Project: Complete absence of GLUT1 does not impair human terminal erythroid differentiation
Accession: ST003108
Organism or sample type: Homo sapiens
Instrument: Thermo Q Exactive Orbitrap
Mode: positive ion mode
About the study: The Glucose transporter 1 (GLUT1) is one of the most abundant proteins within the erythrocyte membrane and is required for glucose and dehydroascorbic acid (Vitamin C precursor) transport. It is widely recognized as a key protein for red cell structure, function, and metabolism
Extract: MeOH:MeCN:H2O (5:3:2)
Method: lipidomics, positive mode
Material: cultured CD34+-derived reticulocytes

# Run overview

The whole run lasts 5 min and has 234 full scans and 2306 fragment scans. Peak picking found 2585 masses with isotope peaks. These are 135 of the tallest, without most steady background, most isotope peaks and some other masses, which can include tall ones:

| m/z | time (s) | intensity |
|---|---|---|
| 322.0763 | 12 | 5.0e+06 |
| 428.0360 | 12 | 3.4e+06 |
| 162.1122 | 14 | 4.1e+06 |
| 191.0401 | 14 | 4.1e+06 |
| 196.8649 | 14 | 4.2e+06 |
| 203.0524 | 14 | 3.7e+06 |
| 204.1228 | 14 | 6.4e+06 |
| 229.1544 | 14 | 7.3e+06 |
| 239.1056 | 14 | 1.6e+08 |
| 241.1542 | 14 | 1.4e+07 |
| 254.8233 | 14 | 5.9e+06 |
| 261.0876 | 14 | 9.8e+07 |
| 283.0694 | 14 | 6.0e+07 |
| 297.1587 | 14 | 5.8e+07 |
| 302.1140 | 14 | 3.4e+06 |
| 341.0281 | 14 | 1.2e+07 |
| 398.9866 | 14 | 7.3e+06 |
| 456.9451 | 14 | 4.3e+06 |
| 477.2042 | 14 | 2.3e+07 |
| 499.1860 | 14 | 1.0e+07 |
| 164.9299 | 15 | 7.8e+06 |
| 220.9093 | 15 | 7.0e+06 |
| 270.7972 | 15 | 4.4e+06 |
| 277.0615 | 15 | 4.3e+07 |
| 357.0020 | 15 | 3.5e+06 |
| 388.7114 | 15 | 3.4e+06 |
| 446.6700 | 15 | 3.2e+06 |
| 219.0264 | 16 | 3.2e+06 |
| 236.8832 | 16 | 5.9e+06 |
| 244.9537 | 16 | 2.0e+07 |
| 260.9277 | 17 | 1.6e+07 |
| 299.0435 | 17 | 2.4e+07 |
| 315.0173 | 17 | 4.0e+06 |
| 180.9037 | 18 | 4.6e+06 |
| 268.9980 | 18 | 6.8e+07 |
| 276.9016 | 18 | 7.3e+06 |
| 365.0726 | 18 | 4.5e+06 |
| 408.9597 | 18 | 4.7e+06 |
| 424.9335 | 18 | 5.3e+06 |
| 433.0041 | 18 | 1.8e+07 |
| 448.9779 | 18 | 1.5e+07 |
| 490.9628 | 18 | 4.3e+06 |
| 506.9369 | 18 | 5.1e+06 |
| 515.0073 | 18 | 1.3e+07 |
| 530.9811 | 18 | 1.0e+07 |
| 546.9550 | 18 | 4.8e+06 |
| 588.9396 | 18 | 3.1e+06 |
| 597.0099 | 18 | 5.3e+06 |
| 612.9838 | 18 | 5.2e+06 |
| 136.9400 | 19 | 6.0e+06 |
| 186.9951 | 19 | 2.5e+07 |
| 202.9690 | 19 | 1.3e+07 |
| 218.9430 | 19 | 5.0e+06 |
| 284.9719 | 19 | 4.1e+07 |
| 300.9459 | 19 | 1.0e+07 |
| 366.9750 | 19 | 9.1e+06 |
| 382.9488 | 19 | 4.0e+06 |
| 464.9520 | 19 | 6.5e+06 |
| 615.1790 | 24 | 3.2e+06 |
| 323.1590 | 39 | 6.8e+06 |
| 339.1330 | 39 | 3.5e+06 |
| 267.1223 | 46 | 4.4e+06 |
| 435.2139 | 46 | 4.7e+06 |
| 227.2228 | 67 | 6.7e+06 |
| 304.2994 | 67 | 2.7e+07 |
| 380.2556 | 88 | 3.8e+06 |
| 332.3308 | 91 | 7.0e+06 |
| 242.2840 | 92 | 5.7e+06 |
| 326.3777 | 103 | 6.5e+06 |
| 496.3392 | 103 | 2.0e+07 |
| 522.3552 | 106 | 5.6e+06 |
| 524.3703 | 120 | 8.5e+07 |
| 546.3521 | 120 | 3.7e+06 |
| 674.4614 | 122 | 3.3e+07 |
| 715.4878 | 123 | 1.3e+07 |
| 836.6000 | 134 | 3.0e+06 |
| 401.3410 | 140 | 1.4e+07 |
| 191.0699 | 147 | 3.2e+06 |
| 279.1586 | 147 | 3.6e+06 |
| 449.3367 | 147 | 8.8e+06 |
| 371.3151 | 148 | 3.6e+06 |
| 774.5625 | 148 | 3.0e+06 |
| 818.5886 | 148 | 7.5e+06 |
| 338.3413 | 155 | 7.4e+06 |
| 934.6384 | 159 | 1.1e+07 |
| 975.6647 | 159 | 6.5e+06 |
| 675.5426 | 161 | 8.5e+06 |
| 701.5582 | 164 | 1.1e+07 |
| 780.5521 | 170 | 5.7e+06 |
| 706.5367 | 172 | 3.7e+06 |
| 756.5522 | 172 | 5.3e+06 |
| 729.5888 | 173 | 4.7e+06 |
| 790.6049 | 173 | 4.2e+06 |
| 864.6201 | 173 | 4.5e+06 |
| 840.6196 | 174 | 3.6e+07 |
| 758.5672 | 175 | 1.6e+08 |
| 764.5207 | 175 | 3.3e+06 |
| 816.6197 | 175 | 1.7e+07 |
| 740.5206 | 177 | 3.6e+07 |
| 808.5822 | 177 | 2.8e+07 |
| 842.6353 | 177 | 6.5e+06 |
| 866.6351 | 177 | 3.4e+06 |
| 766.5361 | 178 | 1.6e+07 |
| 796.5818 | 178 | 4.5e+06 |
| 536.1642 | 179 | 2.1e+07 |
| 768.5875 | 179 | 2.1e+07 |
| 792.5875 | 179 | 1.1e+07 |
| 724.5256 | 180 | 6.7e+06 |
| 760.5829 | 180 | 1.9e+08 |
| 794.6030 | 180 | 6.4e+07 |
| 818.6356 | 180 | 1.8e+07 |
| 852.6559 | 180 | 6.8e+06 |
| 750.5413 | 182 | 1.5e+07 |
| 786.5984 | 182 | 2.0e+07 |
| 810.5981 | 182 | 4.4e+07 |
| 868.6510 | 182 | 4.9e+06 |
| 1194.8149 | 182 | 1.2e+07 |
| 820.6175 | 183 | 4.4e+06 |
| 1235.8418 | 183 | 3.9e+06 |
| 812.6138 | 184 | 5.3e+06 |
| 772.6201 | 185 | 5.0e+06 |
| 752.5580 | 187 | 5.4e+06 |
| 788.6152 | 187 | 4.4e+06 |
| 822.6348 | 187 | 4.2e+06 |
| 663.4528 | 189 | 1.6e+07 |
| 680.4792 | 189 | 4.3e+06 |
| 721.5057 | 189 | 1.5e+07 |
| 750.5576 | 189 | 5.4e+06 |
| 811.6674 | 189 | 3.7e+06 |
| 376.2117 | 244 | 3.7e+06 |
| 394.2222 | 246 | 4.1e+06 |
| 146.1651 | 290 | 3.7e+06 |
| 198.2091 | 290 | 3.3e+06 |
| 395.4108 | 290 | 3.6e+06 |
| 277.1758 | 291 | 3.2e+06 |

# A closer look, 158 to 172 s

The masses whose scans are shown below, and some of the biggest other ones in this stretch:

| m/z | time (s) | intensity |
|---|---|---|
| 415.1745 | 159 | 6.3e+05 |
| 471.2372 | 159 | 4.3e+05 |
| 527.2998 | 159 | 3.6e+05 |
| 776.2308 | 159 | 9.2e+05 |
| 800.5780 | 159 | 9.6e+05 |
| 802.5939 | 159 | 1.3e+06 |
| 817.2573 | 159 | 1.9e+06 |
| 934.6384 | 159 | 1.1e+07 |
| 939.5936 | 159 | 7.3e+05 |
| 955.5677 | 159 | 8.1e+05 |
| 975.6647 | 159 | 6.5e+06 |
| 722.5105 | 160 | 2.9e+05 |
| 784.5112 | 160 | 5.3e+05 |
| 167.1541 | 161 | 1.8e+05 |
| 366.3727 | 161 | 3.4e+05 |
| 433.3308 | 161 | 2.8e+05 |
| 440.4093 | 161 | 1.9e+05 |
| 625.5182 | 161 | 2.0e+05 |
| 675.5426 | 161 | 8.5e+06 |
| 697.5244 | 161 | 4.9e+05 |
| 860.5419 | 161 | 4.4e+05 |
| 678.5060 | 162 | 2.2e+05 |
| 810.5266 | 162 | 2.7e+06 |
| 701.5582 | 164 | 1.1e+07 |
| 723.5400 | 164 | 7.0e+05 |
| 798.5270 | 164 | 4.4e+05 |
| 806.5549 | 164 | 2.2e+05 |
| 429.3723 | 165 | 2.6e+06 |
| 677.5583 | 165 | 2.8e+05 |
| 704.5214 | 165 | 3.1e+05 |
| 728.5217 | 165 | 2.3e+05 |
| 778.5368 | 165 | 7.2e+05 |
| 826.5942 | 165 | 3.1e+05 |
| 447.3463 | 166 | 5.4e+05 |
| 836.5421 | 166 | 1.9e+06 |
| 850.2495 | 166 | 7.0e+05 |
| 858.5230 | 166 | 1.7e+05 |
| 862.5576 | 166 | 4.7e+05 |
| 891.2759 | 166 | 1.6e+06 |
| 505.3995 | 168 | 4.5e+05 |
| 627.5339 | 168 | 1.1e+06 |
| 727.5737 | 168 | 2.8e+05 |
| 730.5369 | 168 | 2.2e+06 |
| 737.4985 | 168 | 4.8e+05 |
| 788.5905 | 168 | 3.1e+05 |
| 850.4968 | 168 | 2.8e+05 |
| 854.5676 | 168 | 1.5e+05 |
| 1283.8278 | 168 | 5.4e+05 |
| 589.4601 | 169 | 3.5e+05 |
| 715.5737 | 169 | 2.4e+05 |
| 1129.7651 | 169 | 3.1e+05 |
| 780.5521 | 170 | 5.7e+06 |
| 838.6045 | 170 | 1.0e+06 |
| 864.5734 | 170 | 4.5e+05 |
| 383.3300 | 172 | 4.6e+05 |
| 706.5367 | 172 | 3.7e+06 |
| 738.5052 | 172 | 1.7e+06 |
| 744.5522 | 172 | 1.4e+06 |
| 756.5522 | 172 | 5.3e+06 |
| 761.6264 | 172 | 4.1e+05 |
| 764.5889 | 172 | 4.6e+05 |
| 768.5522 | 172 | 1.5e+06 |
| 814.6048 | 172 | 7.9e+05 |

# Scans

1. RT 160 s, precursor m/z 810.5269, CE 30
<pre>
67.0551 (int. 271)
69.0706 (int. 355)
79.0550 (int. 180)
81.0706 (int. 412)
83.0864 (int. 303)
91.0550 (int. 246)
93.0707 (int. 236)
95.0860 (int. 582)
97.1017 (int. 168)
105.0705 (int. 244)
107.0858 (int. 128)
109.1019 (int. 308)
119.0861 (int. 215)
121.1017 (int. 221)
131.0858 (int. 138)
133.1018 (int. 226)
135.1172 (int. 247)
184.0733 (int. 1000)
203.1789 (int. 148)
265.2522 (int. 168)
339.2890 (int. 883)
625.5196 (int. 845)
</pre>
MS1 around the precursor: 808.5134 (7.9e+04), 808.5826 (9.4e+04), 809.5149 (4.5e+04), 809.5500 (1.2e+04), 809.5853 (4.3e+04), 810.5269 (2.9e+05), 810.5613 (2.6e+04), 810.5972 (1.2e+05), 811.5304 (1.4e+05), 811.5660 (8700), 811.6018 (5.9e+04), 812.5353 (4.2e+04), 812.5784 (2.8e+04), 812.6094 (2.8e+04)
Lipid: PS 38:5 (C44H76NO10P, [M+H]+). Only the total of carbons and double bonds is known.
Annotated peaks:
  67.0551: C5H7+
  69.0706: C5H9+
  79.0550: C6H7+
  81.0706: C6H9+
  83.0864: C6H11+
  91.0550: C7H7+
  93.0707: C7H9+
  95.0860: C7H11+
  97.1017: C7H13+
  105.0705: C8H9+
  107.0858: C8H11+
  109.1019: C8H13+
  119.0861: C9H11+
  121.1017: C9H13+
  131.0858: C10H11+
  133.1018: C10H13+
  135.1172: C10H15+
  339.2890: C21H39O3+

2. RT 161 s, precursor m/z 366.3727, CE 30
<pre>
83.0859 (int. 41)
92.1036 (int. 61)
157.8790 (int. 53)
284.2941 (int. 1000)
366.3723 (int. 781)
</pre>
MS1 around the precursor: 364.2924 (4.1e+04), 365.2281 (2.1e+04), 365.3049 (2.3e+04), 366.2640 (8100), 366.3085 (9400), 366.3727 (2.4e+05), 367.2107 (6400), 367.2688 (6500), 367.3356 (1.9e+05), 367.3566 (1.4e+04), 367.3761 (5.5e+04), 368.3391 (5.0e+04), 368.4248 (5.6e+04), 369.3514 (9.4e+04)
Composition C24H48NO+; not identified further. This scan alone may not settle the call.

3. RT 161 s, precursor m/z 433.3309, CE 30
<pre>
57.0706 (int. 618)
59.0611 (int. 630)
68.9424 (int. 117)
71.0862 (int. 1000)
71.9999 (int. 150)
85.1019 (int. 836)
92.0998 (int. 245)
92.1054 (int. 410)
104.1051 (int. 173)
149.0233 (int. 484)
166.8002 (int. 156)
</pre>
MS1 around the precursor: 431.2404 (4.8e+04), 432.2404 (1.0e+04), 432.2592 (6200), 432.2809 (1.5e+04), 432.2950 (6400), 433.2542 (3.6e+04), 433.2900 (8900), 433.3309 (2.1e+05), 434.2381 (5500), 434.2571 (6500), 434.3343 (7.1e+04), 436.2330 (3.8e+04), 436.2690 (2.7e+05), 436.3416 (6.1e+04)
[M+H]+ of C27H44O4; a weak lead is CCCCCCCCCCOC(=O)c1ccccc1C(=O)OCCC(C)CC(C)(C)C or something close to it. Estimated probability 0.52. Likely class: Benzene and substituted derivatives.
Annotated peaks:
  57.0706: C4H9+
  71.0862: C5H11+
  85.1019: C6H13+
  149.0233: C8H5O3+

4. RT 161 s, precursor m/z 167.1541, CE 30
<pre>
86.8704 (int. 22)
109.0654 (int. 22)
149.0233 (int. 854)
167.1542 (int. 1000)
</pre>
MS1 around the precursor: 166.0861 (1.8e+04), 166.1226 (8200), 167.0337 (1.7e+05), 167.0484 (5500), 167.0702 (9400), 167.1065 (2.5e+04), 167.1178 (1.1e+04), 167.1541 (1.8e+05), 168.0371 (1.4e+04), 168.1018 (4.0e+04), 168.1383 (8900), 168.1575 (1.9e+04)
Ion formula probably C10H19N2+. The spectrum may be mixed.

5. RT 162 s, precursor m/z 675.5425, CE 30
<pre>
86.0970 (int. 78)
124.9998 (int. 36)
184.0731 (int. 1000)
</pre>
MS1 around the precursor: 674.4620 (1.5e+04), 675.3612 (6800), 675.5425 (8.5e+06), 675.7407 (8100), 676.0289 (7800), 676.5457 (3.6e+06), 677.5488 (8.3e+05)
Lipid: SM 32:1;O2 (C37H75N2O6P, [M+H]+).
Annotated peaks:
  86.0970: C5H12N+
  184.0731: C5H15NO4P+

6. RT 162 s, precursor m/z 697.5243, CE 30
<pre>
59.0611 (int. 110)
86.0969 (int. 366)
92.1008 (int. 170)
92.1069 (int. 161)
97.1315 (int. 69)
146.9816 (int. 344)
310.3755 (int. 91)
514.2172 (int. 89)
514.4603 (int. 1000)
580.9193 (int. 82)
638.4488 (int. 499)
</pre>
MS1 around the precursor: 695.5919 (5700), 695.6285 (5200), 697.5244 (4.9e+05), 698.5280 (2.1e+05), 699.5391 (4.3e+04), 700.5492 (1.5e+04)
Comes out with scan 5, and together they fit one molecule, C37H75N2O6P, as [M+H]+ there and [M+Na]+ here. Lipid SM 32:1;O2 (C37H75N2O6P, [M+Na]+); chains and positions are not fixed. This scan alone may not settle the call. Estimated probability 0.93.
Annotated peaks:
  59.0611: C2H7N2+
  86.0969: C5H12N+
  514.4603: C32H61NNaO2+

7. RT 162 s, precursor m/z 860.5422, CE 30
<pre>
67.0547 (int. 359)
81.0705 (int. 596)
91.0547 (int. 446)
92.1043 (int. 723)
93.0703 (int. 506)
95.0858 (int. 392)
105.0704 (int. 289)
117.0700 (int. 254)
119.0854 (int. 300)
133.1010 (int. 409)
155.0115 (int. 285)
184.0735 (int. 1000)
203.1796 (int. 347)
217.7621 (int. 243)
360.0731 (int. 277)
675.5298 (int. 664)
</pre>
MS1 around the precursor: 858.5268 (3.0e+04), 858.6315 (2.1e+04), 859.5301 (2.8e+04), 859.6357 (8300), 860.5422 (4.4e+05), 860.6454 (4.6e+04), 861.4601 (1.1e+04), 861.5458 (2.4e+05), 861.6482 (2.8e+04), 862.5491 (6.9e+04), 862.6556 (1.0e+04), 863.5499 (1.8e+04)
Lipid PS 42:8 (C48H78NO10P, [M+H]+); chains and positions are not fixed. Estimated probability 0.94.
Annotated peaks:
  67.0547: C5H7+
  81.0705: C6H9+
  91.0547: C7H7+
  93.0703: C7H9+
  95.0858: C7H11+
  105.0704: C8H9+
  117.0700: C9H9+
  119.0854: C9H11+
  133.1010: C10H13+
  155.0115: C3H8O5P+
  184.0735: C5H15NO4P+
  203.1796: C15H23+

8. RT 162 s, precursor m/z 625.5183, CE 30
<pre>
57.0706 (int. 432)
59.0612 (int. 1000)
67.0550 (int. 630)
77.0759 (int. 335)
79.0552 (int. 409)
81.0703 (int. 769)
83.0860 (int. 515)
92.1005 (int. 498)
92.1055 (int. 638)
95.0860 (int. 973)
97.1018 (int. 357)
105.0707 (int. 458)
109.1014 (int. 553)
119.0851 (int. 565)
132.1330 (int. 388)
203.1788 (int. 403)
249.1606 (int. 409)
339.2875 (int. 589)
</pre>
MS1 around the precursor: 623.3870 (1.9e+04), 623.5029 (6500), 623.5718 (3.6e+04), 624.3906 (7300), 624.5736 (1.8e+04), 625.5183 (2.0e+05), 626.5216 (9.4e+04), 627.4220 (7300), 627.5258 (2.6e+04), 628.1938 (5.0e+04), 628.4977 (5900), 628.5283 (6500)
Composition C41H69O4+; not identified further. Estimated probability 0.97. Likely class: Glycerolipids. This scan alone may not settle the call.
Annotated peaks:
  57.0706: C4H9+
  67.0550: C5H7+
  79.0552: C6H7+
  81.0703: C6H9+
  83.0860: C6H11+
  95.0860: C7H11+
  97.1018: C7H13+
  105.0707: C8H9+
  109.1014: C8H13+
  119.0851: C9H11+

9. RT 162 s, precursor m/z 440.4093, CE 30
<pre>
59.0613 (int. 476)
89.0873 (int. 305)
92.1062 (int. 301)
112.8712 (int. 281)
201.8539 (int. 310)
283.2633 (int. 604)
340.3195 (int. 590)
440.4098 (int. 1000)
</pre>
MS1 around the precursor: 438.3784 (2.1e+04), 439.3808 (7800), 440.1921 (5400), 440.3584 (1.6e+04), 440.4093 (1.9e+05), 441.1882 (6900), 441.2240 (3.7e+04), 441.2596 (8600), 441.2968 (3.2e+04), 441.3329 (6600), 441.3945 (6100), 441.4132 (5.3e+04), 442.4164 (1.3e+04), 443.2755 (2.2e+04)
Ion formula probably C27H54NO3+.

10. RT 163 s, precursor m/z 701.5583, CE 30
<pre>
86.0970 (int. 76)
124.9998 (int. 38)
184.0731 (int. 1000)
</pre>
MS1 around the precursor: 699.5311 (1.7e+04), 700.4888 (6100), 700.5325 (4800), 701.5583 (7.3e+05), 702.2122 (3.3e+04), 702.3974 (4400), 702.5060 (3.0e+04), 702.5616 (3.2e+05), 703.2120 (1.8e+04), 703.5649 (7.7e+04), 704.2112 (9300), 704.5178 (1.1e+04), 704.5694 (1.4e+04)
Lipid: SM 34:2;O2 (C39H77N2O6P, [M+H]+). Sum composition; the individual chains are not resolved.
Annotated peaks:
  86.0970: C5H12N+
  184.0731: C5H15NO4P+

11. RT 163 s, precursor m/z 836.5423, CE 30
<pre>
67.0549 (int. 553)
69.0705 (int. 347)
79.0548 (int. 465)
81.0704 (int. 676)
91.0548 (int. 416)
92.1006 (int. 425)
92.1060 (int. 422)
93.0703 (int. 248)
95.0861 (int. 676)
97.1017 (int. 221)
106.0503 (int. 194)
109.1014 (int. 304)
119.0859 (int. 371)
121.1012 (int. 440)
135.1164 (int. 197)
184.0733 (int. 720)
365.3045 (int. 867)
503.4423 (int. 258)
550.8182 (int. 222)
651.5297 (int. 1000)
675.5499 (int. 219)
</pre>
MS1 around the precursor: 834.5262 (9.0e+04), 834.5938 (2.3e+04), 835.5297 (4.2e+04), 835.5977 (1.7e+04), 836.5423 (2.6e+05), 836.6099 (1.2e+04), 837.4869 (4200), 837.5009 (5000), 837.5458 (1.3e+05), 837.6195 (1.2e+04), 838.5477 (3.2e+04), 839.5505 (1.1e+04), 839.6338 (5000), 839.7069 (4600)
C46H79NO10P+; most likely C46H78NO10P as [M+H]+. No structure assigned. Estimated probability 0.95.
Annotated peaks:
  67.0549: C5H7+
  69.0705: C5H9+
  79.0548: C6H7+
  81.0704: C6H9+
  91.0548: C7H7+
  93.0703: C7H9+
  95.0861: C7H11+
  97.1017: C7H13+
  106.0503: C3H8NO3+
  109.1014: C8H13+
  119.0859: C9H11+
  121.1012: C9H13+
  135.1164: C10H15+
  184.0733: C5H15NO4P+
  365.3045: C23H41O3+
  675.5499: C42H76O4P+

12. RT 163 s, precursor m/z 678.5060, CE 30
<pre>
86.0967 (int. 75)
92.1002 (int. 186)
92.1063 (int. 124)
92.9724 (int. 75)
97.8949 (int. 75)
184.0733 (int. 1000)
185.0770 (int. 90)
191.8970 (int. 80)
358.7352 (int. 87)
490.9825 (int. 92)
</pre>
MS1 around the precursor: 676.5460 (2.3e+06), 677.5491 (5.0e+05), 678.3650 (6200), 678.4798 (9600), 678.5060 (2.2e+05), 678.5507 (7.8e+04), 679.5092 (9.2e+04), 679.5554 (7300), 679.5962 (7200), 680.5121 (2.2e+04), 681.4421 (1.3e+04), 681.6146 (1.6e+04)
phosphatidylcholine; PC 28:0; C36H72NO8P; [M+H]+. Sum composition; the individual chains are not resolved.
Annotated peaks:
  86.0967: C5H12N+
  184.0733: C5H15NO4P+

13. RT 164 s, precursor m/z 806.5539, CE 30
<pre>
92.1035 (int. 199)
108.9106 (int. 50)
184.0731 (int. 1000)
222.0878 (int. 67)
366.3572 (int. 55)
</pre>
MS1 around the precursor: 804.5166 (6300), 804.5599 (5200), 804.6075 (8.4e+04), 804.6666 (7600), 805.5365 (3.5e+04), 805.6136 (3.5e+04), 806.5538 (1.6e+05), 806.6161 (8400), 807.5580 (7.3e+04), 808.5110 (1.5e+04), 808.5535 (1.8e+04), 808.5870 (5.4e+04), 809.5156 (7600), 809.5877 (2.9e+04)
Ion formula probably C42H81NO11P+. Estimated probability 0.66.
Annotated peaks:
  184.0731: C5H15NO4P+

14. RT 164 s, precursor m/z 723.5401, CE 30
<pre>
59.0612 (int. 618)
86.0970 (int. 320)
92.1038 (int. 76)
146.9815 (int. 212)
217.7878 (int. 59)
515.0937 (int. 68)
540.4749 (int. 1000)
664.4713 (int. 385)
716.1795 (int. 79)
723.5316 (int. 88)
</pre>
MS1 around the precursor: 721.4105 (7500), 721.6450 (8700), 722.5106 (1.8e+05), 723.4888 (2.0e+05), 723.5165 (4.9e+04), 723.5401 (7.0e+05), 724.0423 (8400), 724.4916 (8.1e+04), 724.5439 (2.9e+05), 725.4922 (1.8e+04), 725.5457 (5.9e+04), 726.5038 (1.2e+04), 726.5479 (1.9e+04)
Elutes with scan 10, and together they fit one molecule, C39H77N2O6P, as [M+H]+ there and [M+Na]+ here. Lipid SM 34:2;O2 (C39H77N2O6P, [M+Na]+); chains and positions are not fixed. Estimated probability 0.95.
Annotated peaks:
  59.0612: C2H7N2+
  86.0970: C5H12N+
  540.4749: C34H63NNaO2+
  664.4713: C36H68NNaO6P+ (loss of C3H9N)

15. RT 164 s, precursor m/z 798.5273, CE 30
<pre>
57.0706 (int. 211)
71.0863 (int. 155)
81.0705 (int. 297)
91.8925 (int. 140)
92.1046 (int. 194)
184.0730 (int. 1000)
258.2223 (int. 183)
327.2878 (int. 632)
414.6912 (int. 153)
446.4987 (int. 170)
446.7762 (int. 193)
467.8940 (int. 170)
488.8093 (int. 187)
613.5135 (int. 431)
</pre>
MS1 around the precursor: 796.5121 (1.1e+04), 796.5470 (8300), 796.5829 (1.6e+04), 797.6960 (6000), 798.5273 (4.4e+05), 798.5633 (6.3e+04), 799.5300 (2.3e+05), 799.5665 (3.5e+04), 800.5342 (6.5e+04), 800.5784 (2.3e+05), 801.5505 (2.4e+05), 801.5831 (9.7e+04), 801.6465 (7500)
Probably PS 37:4, C43H76NO10P, as [M+H]+. Estimated probability 0.80.
Annotated peaks:
  57.0706: C4H9+
  71.0863: C5H11+
  81.0705: C6H9+
  184.0730: C5H15NO4P+
  258.2223: C18H28N+

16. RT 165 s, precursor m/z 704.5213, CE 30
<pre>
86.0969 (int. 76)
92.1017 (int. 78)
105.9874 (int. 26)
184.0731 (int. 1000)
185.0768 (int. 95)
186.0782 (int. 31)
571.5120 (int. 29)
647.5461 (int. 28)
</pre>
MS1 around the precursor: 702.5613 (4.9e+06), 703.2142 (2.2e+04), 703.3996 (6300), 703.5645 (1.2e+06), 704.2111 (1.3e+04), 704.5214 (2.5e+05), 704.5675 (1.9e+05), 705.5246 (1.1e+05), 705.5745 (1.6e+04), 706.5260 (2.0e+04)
Lipid: PC 30:1 (C38H74NO8P, [M+H]+). Only the total of carbons and double bonds is known.
Annotated peaks:
  86.0969: C5H12N+
  184.0731: C5H15NO4P+

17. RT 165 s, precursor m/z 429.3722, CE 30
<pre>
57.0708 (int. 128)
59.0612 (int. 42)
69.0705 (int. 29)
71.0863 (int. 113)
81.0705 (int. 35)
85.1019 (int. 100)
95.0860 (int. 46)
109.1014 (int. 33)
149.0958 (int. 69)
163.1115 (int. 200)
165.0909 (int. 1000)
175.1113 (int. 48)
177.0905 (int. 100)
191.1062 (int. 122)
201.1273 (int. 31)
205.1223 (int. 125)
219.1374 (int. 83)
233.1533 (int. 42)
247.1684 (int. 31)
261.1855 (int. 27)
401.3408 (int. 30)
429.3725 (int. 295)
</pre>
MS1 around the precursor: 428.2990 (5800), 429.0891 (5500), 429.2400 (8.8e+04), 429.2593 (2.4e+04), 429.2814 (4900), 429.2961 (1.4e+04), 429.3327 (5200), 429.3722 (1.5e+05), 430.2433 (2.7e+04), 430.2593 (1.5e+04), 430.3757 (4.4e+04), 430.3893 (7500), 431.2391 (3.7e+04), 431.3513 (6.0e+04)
Composition C29H49O2+; not identified further. Estimated probability 0.99.
Annotated peaks:
  57.0708: C4H9+
  71.0863: C5H11+
  85.1019: C6H13+
  95.0860: C7H11+
  149.0958: C10H13O+
  163.1115: C11H15O+
  165.0909: C10H13O2+
  175.1113: C12H15O+
  205.1223: C13H17O2+
  233.1533: C15H21O2+
  429.3725: C29H49O2+ precursor

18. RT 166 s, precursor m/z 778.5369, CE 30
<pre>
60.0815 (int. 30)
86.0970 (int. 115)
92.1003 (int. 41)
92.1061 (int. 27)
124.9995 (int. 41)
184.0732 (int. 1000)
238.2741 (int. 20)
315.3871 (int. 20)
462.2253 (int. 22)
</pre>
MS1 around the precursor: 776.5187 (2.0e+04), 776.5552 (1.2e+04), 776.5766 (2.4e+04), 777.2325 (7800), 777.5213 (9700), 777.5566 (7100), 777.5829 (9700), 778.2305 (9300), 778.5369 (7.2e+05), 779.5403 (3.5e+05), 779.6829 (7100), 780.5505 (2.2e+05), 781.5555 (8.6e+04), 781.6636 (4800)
Fragments are those of a phosphatidylcholine. Mass fits PC 36:6, C44H76NO8P, as [M+H]+. Sum composition; the individual chains are not resolved.
Annotated peaks:
  86.0970: C5H12N+
  124.9995: C2H6O4P+
  184.0732: C5H15NO4P+

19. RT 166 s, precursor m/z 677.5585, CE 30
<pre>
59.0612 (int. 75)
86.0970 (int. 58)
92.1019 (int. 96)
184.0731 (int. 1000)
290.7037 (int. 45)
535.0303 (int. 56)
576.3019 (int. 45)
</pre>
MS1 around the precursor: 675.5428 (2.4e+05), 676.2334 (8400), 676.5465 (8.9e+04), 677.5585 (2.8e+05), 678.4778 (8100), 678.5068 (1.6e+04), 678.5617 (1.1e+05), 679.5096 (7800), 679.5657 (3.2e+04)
Fragments are those of a sphingomyelin. Mass fits SM 32:0;O2, C37H77N2O6P, as [M+H]+.
Annotated peaks:
  59.0612: C2H7N2+
  86.0970: C5H12N+
  184.0731: C5H15NO4P+

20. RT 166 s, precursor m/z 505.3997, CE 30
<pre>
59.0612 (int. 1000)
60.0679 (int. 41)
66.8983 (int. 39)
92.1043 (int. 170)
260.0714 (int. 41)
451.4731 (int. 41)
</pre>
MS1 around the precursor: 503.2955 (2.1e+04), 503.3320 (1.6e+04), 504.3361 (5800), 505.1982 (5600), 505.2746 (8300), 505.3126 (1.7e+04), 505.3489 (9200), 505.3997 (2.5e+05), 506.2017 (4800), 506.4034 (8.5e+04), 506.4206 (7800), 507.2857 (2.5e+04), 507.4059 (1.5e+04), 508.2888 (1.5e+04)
Formula candidates: C30H53N2O4+, score 0.56.

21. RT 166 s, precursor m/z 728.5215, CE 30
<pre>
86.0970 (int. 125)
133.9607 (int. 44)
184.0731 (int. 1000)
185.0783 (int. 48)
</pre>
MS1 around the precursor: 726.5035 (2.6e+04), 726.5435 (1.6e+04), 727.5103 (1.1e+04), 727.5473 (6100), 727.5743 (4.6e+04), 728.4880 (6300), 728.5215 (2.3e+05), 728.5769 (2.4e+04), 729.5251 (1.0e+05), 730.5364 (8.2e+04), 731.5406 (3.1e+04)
C40H75NO8P+; most likely C40H74NO8P as [M+H]+. No structure assigned. Estimated probability 0.83.
Annotated peaks:
  86.0970: C5H12N+
  184.0731: C5H15NO4P+

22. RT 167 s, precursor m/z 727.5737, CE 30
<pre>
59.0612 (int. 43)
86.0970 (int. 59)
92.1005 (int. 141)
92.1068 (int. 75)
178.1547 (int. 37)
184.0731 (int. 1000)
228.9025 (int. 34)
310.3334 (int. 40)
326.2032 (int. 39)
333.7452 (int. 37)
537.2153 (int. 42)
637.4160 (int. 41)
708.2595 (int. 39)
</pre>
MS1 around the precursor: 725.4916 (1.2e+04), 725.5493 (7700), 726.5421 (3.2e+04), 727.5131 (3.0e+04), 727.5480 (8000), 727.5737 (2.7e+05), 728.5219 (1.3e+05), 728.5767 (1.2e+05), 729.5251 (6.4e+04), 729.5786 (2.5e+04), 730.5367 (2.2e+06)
Lipid: SM 36:3;O2 (C41H79N2O6P, [M+H]+).
Annotated peaks:
  59.0612: C2H7N2+
  86.0970: C5H12N+
  184.0731: C5H15NO4P+

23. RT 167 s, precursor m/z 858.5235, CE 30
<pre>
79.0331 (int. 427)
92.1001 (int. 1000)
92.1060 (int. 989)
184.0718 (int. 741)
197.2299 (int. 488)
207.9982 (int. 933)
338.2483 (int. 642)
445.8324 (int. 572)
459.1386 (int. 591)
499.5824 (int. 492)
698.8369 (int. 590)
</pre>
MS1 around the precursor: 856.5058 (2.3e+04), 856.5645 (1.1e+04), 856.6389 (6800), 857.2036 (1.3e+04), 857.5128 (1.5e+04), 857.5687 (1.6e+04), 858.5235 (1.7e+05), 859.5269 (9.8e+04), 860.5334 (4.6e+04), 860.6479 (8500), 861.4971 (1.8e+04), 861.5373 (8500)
Appears at about the same time as scan 11, and the two masses fit one molecule, C46H78NO10P, as [M+H]+ there and [M+Na]+ here. So this ion is probably C46H78NNaO10P+.

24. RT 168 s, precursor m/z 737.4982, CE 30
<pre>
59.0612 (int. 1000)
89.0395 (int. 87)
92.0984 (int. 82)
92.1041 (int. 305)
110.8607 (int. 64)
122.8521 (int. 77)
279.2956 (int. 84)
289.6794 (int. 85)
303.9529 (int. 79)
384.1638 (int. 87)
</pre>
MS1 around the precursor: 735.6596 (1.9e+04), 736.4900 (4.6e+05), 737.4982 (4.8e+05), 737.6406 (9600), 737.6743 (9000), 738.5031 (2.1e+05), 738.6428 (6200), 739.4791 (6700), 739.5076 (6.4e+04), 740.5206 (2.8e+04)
Not annotated.

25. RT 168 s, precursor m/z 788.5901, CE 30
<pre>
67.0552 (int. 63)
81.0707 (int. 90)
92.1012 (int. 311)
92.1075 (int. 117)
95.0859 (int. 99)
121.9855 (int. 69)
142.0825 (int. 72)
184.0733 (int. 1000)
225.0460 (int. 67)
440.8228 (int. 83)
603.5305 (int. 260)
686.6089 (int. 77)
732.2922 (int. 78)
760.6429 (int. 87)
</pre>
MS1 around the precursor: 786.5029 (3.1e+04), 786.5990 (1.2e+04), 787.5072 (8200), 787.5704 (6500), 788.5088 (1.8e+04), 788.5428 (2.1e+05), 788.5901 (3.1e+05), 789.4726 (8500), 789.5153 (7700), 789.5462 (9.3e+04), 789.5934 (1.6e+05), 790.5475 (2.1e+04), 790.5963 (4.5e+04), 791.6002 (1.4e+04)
Unassigned.

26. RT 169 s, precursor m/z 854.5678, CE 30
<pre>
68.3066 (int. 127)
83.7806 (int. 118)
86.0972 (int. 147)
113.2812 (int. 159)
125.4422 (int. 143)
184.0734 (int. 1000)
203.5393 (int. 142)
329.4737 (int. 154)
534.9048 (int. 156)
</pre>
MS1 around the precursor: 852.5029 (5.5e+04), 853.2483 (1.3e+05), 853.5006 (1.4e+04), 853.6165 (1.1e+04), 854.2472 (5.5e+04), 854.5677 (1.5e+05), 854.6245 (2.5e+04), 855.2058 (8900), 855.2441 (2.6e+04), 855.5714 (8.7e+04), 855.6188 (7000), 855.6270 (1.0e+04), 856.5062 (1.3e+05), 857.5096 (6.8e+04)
Probably PC 42:9;O, C50H82NO9P, as [M+H-H2O]+. Estimated probability 0.81.
Annotated peaks:
  86.0972: C5H12N+
  184.0734: C5H15NO4P+

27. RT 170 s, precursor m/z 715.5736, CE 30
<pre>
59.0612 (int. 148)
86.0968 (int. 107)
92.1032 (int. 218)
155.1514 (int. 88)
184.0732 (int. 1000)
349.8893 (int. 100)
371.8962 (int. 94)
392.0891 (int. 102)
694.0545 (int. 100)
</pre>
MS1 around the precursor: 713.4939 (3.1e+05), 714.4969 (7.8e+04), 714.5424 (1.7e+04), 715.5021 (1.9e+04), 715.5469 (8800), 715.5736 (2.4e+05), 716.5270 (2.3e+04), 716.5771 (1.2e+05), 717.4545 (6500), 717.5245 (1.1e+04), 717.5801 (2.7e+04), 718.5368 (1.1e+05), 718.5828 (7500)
SM 35:2;O2, C40H79N2O6P, [M+H]+; sphingomyelin by its class-specific fragments.
Annotated peaks:
  59.0612: C2H7N2+
  86.0968: C5H12N+
  184.0732: C5H15NO4P+

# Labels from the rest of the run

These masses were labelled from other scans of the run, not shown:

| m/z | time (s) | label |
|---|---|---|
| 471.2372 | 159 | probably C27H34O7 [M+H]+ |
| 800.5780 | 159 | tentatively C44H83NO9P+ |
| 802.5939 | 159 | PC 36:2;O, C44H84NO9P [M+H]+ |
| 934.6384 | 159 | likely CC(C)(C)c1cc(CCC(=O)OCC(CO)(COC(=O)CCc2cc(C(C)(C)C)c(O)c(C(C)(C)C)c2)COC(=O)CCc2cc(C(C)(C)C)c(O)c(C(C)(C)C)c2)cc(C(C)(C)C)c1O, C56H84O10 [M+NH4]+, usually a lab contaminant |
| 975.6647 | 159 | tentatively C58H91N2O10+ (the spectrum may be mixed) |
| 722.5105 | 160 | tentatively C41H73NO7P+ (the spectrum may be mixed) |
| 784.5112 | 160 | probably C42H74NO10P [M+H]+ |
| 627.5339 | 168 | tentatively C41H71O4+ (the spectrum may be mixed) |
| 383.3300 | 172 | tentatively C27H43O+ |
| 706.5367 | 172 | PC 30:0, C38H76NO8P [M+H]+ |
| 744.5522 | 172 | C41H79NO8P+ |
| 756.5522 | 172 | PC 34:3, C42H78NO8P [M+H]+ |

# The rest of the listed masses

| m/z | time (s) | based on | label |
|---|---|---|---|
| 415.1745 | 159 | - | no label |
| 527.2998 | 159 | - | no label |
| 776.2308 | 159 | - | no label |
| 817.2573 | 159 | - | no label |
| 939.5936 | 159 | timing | probably [M+Na]+ of the molecule that gives 934.6384 (C56H84O10), usually a lab contaminant |
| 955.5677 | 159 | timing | probably [M+K]+ of the molecule that gives 934.6384 (C56H84O10), usually a lab contaminant |
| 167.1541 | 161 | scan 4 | tentatively C10H19N2+ (the spectrum may be mixed) |
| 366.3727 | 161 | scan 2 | probably C24H48NO+ |
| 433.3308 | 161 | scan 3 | tentatively CCCCCCCCCCOC(=O)c1ccccc1C(=O)OCCC(C)CC(C)(C)C or an isomer, C27H44O4 [M+H]+, usually a lab contaminant |
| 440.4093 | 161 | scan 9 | tentatively C27H54NO3+ |
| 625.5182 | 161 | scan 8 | probably C41H69O4+ |
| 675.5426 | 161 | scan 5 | SM 32:1;O2, C37H75N2O6P [M+H]+ |
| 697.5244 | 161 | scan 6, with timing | probably [M+Na]+ of the molecule that gives 675.5426 (SM 32:1;O2) |
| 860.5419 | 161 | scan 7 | PS 42:8, C48H78NO10P [M+H]+ |
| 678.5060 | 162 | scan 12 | PC 28:0, C36H72NO8P [M+H]+ |
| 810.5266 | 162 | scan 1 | PS 38:5, C44H76NO10P [M+H]+ |
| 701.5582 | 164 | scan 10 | SM 34:2;O2, C39H77N2O6P [M+H]+ |
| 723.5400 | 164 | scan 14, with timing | probably [M+Na]+ of the molecule that gives 701.5582 (SM 34:2;O2) |
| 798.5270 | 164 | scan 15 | likely PS 37:4, C43H76NO10P [M+H]+ |
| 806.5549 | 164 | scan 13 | tentatively C42H81NO11P+ |
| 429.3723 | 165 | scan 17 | C29H49O2+ |
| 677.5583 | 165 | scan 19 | SM 32:0;O2, C37H77N2O6P [M+H]+ |
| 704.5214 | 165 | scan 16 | PC 30:1, C38H74NO8P [M+H]+ |
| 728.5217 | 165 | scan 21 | probably C40H74NO8P [M+H]+ |
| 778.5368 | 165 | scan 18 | PC 36:6, C44H76NO8P [M+H]+ |
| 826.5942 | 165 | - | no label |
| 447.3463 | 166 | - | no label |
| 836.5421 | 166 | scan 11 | probably C46H78NO10P [M+H]+ |
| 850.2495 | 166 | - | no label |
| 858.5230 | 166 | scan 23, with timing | probably [M+Na]+ of the molecule that gives 836.5421 (C46H78NO10P) |
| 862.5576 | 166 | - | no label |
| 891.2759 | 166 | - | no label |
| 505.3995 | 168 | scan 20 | no label |
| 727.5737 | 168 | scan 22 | SM 36:3;O2, C41H79N2O6P [M+H]+ |
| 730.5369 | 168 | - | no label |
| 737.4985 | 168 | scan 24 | no label |
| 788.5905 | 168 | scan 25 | no label |
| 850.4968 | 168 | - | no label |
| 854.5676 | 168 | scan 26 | likely PC 42:9;O, C50H82NO9P [M+H-H2O]+ |
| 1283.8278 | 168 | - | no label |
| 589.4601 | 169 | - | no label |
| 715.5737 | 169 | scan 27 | SM 35:2;O2, C40H79N2O6P [M+H]+ |
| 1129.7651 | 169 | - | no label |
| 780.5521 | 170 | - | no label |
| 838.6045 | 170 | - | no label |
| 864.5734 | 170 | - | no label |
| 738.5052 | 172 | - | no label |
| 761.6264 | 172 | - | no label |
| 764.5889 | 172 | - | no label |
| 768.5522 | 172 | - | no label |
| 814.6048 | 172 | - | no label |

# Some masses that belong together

- At 159 s, 3 masses probably come from one molecule, likely CC(C)(C)c1cc(CCC(=O)OCC(CO)(COC(=O)CCc2cc(C(C)(C)C)c(O)c(C(C)(C)C)c2)COC(=O)CCc2cc(C(C)(C)C)c(O)c(C(C)(C)C)c2)cc(C(C)(C)C)c1O (C56H84O10), usually a lab contaminant: 934.6384 [M+NH4]+, 939.5936 [M+Na]+ and 955.5677 [M+K]+.
- At 161 s, 2 masses probably come from one molecule, SM 32:1;O2 (C37H75N2O6P): 675.5426 [M+H]+ and 697.5244 [M+Na]+.
- At 164 s, 2 masses probably come from one molecule, SM 34:2;O2 (C39H77N2O6P): 701.5582 [M+H]+ and 723.5400 [M+Na]+.
- At 166 s, 2 masses probably come from one molecule, C46H78NO10P: 836.5421 [M+H]+ and 858.5230 [M+Na]+.